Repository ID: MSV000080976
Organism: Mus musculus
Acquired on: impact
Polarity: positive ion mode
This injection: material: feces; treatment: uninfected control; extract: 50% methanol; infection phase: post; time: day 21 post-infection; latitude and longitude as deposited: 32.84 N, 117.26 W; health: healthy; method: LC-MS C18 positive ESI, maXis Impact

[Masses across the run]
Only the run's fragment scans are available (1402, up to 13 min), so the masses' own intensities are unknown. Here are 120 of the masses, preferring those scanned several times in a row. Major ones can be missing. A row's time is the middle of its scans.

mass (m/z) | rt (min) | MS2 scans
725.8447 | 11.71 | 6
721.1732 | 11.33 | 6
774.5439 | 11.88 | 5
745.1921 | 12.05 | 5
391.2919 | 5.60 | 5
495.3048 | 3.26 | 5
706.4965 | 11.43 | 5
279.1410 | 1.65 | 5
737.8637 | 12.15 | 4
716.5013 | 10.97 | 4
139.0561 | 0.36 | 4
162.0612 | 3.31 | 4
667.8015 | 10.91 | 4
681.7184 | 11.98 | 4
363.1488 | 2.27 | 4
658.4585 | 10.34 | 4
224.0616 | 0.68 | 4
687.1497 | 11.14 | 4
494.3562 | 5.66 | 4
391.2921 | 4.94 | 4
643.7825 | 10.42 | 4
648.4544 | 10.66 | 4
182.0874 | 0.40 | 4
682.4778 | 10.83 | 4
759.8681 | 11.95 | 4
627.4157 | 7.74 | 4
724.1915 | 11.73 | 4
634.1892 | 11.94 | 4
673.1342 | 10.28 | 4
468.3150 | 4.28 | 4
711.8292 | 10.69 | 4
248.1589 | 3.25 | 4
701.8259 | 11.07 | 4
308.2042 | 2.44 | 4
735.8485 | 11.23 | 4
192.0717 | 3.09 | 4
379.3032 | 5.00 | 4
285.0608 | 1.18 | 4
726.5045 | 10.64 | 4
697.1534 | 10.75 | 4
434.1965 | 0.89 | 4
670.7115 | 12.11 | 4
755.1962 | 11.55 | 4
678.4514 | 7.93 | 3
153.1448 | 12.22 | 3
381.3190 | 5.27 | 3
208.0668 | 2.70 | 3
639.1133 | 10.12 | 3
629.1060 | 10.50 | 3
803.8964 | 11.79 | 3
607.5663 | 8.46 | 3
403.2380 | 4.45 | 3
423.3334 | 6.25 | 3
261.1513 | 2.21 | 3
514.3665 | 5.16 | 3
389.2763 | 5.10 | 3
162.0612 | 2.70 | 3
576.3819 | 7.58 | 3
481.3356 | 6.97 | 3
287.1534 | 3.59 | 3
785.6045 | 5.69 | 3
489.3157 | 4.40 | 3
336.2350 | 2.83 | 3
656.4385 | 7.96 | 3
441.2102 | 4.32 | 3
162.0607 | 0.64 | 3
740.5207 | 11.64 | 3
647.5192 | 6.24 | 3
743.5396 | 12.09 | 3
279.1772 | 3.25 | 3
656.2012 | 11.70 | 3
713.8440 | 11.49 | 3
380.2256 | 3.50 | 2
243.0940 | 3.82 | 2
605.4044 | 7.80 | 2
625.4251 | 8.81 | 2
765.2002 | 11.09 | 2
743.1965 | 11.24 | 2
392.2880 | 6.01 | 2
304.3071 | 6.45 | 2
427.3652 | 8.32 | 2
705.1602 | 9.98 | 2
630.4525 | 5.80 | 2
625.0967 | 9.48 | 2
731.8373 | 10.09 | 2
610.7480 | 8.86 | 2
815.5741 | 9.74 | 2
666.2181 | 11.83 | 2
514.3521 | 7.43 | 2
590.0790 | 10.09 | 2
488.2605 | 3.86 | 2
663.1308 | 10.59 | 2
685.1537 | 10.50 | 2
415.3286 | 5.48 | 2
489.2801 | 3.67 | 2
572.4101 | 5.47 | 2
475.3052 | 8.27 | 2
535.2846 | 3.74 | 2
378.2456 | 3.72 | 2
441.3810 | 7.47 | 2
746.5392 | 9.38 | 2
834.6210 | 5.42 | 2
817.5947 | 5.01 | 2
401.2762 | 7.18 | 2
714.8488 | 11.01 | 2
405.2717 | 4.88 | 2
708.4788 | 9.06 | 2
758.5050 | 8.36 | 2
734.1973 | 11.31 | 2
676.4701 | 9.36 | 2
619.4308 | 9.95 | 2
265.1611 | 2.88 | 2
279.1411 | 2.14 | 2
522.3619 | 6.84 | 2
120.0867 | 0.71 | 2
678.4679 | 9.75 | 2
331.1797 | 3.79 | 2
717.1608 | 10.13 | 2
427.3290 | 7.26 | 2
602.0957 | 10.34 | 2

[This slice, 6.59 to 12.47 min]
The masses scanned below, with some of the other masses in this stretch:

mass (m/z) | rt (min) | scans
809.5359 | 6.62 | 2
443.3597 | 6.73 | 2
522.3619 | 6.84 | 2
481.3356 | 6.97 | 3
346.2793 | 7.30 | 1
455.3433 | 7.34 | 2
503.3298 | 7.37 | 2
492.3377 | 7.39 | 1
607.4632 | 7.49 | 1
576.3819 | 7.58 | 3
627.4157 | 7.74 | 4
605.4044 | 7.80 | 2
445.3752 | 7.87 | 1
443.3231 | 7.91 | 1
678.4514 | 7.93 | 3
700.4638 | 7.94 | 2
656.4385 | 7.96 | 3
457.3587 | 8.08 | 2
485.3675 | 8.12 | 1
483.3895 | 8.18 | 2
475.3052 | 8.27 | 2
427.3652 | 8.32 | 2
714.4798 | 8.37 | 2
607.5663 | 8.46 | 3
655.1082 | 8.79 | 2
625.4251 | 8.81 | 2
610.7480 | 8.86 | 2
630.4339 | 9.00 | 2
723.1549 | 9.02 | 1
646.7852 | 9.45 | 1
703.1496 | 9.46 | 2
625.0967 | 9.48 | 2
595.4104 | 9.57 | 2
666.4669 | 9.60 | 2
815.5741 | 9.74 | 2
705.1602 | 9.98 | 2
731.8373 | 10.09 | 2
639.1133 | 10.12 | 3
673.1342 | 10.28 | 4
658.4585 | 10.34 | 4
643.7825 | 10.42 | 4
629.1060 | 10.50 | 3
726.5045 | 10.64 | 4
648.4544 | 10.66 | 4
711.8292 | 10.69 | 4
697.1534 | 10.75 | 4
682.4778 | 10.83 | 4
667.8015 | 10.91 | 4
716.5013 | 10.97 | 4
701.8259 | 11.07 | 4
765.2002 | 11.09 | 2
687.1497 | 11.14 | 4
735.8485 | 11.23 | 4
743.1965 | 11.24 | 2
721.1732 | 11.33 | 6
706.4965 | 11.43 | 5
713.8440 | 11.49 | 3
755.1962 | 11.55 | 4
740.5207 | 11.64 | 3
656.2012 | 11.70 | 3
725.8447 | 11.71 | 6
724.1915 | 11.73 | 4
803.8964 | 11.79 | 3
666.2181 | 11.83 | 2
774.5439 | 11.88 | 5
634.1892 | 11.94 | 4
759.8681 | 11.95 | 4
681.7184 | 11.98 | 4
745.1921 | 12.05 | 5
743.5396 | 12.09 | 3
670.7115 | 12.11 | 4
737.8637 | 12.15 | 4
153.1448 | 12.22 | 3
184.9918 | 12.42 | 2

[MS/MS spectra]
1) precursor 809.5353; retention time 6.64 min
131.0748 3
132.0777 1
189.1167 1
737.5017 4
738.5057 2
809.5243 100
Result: Tentative composition C39H78NaO15+. Another ion of the same compound would help confirm this.

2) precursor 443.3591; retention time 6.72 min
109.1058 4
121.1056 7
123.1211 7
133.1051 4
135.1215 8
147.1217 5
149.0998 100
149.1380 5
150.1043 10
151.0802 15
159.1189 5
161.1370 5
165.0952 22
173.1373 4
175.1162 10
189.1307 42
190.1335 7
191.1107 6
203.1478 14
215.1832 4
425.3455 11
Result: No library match. Ranked ion formulas (unconfirmed): C26H51O3S+, score 0.21.

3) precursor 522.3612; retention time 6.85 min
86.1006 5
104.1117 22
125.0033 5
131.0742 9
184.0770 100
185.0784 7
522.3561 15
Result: Tentative composition C26H53NO7P+. Likely class: Glycerophospholipids. This scan alone may not settle the call.
Assigned peaks:
m/z 184.0770 C12H10NO+
m/z 522.3561 C26H53NO7P+ (precursor)

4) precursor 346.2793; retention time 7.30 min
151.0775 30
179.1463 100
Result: Tentative composition C22H36NO2+. This scan alone may not settle the call.

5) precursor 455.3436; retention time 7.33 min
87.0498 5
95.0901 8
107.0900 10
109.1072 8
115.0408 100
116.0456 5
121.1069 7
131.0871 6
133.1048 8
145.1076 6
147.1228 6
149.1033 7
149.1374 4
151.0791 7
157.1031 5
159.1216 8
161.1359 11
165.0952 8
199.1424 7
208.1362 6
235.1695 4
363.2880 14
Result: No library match. No formula scored well. Low-mass fragments fit 157.1031 C12H13+, 131.0871 C10H11+.

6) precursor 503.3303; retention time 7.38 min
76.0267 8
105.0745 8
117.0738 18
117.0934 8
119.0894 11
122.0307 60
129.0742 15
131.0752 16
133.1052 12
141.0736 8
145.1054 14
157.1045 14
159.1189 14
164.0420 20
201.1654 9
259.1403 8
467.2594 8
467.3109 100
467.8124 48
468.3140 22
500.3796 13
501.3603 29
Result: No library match. No formula scored well. Precursor loses 2 H2O to 467.3109. Low-mass fragments fit 159.1189 C12H15+.

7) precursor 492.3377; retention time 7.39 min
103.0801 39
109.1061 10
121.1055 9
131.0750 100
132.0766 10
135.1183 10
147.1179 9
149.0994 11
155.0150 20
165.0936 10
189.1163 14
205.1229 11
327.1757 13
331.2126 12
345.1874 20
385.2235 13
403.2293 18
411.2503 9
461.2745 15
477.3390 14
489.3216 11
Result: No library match. No formula scored well. Low-mass fragments fit 147.1179 C11H15+, 135.1183 C10H15+.

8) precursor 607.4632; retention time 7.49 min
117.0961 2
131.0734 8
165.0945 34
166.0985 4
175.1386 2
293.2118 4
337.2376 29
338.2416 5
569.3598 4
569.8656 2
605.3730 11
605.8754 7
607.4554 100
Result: Tentative composition C34H64NaO7+. This scan alone may not settle the call.

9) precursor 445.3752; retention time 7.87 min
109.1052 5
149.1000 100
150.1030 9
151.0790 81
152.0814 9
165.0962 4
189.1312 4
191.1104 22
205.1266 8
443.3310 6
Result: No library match. Ranked ion formulas (unconfirmed): C26H53O3S+, score 0.27.

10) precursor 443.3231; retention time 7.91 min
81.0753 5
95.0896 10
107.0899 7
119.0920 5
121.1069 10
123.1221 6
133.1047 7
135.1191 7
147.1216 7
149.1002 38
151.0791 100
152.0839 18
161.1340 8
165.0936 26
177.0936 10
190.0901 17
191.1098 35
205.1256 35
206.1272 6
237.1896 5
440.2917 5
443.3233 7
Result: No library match. No formula scored well. Low-mass fragments fit 161.1340 C12H17+, 135.1191 C10H15+.

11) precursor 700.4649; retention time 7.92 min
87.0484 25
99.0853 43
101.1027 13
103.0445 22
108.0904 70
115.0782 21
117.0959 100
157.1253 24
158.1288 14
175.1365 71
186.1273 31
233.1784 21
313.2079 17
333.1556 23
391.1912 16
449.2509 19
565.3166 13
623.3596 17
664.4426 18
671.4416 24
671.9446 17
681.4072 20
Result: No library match. No formula scored well. Precursor loses 2 H2O to 664.4426.

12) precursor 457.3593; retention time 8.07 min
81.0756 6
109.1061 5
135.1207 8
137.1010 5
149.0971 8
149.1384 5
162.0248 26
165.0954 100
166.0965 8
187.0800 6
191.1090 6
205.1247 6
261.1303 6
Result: Tentative composition C26H49O6+. This scan alone may not settle the call.

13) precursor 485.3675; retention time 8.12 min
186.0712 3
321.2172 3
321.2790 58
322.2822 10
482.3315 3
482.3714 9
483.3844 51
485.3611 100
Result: Tentative composition C29H50NaO4+. Another ion of the same compound would help confirm this.

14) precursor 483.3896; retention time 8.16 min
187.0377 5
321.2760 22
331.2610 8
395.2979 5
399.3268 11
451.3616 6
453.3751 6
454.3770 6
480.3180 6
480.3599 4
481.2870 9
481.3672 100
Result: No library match. Ranked ion formulas (unconfirmed): C32H51O3+, score 0.48.

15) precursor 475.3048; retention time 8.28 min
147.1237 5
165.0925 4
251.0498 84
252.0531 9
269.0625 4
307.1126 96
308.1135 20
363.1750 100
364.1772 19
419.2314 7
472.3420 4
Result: Likely formula C28H43O4P ([M+H]+, ion C28H44O4P+).
Assigned peaks:
m/z 307.1126 C16H20O4P+
m/z 363.1750 C20H28O4P+

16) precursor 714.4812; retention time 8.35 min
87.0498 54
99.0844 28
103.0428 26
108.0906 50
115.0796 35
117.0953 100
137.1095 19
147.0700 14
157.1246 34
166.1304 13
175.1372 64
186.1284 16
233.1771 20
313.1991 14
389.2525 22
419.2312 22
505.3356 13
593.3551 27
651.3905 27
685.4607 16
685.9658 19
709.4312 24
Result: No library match. No formula scored well. Low-mass fragments fit 157.1246 C9H17O2+, 137.1095 C8H13N2+.

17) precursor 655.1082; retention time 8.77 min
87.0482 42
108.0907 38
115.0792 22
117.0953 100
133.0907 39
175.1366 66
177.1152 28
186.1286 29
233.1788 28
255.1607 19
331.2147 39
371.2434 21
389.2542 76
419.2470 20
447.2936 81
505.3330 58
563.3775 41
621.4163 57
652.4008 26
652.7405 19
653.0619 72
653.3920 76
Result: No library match. No formula scored well.

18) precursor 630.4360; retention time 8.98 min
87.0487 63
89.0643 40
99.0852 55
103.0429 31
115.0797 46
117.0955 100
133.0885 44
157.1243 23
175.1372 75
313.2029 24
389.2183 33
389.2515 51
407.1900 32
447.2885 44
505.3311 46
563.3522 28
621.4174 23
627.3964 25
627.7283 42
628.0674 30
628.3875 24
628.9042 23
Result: Likely siloxane background ion. This scan alone may not settle the call.

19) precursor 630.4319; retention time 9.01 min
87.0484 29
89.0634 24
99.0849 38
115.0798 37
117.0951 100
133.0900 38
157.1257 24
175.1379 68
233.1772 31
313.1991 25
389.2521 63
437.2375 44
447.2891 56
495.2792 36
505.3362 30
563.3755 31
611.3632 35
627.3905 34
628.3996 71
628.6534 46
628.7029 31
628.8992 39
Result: Likely siloxane background ion. This scan alone may not settle the call.

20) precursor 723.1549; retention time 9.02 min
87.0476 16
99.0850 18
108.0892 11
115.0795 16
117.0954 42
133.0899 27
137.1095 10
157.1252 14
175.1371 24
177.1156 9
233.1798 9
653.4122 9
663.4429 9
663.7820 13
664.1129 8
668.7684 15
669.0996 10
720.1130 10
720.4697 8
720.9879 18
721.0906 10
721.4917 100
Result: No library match. No formula scored well. Low-mass fragments fit 137.1095 C8H13N2+.

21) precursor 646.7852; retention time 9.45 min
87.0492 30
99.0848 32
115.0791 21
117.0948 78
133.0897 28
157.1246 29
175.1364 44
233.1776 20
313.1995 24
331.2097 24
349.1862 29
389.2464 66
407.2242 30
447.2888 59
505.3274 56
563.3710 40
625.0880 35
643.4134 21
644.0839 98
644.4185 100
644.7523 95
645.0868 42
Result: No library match. No formula scored well. Low-mass fragments fit 157.1246 C9H17O2+.

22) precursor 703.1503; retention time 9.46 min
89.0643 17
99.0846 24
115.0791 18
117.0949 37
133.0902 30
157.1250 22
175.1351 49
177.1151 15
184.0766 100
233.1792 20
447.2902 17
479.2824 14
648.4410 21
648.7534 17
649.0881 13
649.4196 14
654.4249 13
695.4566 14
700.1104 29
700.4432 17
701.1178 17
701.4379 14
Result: Likely siloxane background ion. This scan alone may not settle the call.

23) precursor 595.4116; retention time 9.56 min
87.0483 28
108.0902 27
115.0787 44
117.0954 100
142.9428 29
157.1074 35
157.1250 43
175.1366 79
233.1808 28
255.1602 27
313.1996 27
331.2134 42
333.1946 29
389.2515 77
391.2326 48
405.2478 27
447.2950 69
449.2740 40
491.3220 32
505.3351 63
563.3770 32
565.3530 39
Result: Tentative composition C32H58NaO8+. What was isolated is the M+2 isotope of that ion.

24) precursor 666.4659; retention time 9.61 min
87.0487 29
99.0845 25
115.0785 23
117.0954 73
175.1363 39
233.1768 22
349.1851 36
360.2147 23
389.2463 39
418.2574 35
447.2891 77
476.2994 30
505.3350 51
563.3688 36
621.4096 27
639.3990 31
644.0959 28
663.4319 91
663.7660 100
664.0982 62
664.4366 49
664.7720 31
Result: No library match. No formula scored well. Precursor loses C2H7N to 621.4096.

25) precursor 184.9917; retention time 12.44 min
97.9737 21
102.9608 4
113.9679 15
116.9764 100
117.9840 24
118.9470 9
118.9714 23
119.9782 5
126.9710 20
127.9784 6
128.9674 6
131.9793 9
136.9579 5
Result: Likely inorganic or metal-containing ion.

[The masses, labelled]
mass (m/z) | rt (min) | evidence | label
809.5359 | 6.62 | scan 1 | tentatively C39H78NaO15+
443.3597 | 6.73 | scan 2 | unknown
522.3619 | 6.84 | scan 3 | tentatively C26H53NO7P+
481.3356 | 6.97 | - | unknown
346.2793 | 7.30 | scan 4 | tentatively C22H36NO2+
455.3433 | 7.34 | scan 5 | unknown
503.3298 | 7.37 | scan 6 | unknown
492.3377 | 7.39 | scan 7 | unknown
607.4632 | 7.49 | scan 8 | tentatively C34H64NaO7+
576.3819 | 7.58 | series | likely an ethoxylated polymer, one of a series 44.026 Da apart in neutral mass
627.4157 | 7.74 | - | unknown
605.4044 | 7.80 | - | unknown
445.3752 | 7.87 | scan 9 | unknown
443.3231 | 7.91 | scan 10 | unknown
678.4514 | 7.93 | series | likely an ethoxylated polymer, one of a series 44.026 Da apart in neutral mass
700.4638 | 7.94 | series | likely an ethoxylated polymer, one of a series 44.026 Da apart in neutral mass
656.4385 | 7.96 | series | likely an ethoxylated polymer, one of a series 44.026 Da apart in neutral mass
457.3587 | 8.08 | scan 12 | tentatively C26H49O6+
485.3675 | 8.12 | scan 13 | tentatively C29H50NaO4+
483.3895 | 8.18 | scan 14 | unknown
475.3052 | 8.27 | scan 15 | probably C28H43O4P [M+H]+
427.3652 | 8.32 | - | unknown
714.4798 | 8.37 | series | likely an ethoxylated polymer, one of a series 44.026 Da apart in neutral mass
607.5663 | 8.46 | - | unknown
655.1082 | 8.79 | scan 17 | unknown
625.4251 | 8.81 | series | likely an ethoxylated polymer, one of a series 44.026 Da apart in neutral mass
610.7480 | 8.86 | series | likely an ethoxylated polymer, one of a series 44.026 Da apart in neutral mass
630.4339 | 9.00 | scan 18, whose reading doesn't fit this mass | unknown
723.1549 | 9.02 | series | likely an ethoxylated polymer, one of a series 44.026 Da apart in neutral mass
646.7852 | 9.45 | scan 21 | unknown
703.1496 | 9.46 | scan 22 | probably a siloxane background ion, in a PEG-type series, so probably a contaminant
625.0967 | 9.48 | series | likely an ethoxylated polymer, one of a series 44.026 Da apart in neutral mass
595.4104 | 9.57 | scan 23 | perhaps an isotope peak of C32H58NaO8+
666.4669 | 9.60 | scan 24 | unknown
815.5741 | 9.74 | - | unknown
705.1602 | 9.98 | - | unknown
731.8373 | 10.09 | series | likely an ethoxylated polymer, one of a series 44.026 Da apart in neutral mass
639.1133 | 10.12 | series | likely an ethoxylated polymer, one of a series 44.026 Da apart in neutral mass
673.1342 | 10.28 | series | likely an ethoxylated polymer, one of a series 44.026 Da apart in neutral mass
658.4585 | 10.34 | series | likely an ethoxylated polymer, one of a series 44.026 Da apart in neutral mass
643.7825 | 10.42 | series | likely an ethoxylated polymer, one of a series 44.026 Da apart in neutral mass
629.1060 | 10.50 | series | likely an ethoxylated polymer, one of a series 44.026 Da apart in neutral mass
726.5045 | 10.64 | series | likely an ethoxylated polymer, one of a series 44.026 Da apart in neutral mass
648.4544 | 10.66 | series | likely an ethoxylated polymer, one of a series 44.026 Da apart in neutral mass
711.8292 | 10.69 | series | likely an ethoxylated polymer, one of a series 44.026 Da apart in neutral mass
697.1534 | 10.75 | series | likely an ethoxylated polymer, one of a series 44.026 Da apart in neutral mass
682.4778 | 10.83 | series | likely an ethoxylated polymer, one of a series 44.026 Da apart in neutral mass
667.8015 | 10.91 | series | likely an ethoxylated polymer, one of a series 44.026 Da apart in neutral mass
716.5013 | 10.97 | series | likely an ethoxylated polymer, one of a series 44.026 Da apart in neutral mass
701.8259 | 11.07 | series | likely an ethoxylated polymer, one of a series 44.026 Da apart in neutral mass
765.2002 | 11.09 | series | likely an ethoxylated polymer, one of a series 44.026 Da apart in neutral mass
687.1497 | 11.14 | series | likely an ethoxylated polymer, one of a series 44.026 Da apart in neutral mass
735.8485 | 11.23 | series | likely an ethoxylated polymer, one of a series 44.026 Da apart in neutral mass
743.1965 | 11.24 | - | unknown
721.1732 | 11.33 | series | likely an ethoxylated polymer, one of a series 44.026 Da apart in neutral mass
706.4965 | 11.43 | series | likely an ethoxylated polymer, one of a series 44.026 Da apart in neutral mass
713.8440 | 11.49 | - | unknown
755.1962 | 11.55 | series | likely an ethoxylated polymer, one of a series 44.026 Da apart in neutral mass
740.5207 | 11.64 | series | likely an ethoxylated polymer, one of a series 44.026 Da apart in neutral mass
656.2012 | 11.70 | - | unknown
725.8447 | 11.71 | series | likely an ethoxylated polymer, one of a series 44.026 Da apart in neutral mass
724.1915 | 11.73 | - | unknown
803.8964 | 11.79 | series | likely an ethoxylated polymer, one of a series 44.026 Da apart in neutral mass
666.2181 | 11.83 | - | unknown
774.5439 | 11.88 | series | likely an ethoxylated polymer, one of a series 44.026 Da apart in neutral mass
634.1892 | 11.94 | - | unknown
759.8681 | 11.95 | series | likely an ethoxylated polymer, one of a series 44.026 Da apart in neutral mass
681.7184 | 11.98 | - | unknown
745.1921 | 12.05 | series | likely an ethoxylated polymer, one of a series 44.026 Da apart in neutral mass
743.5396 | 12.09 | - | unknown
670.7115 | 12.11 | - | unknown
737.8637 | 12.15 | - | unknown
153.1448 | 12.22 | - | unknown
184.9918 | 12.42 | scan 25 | probably an inorganic or metal-containing ion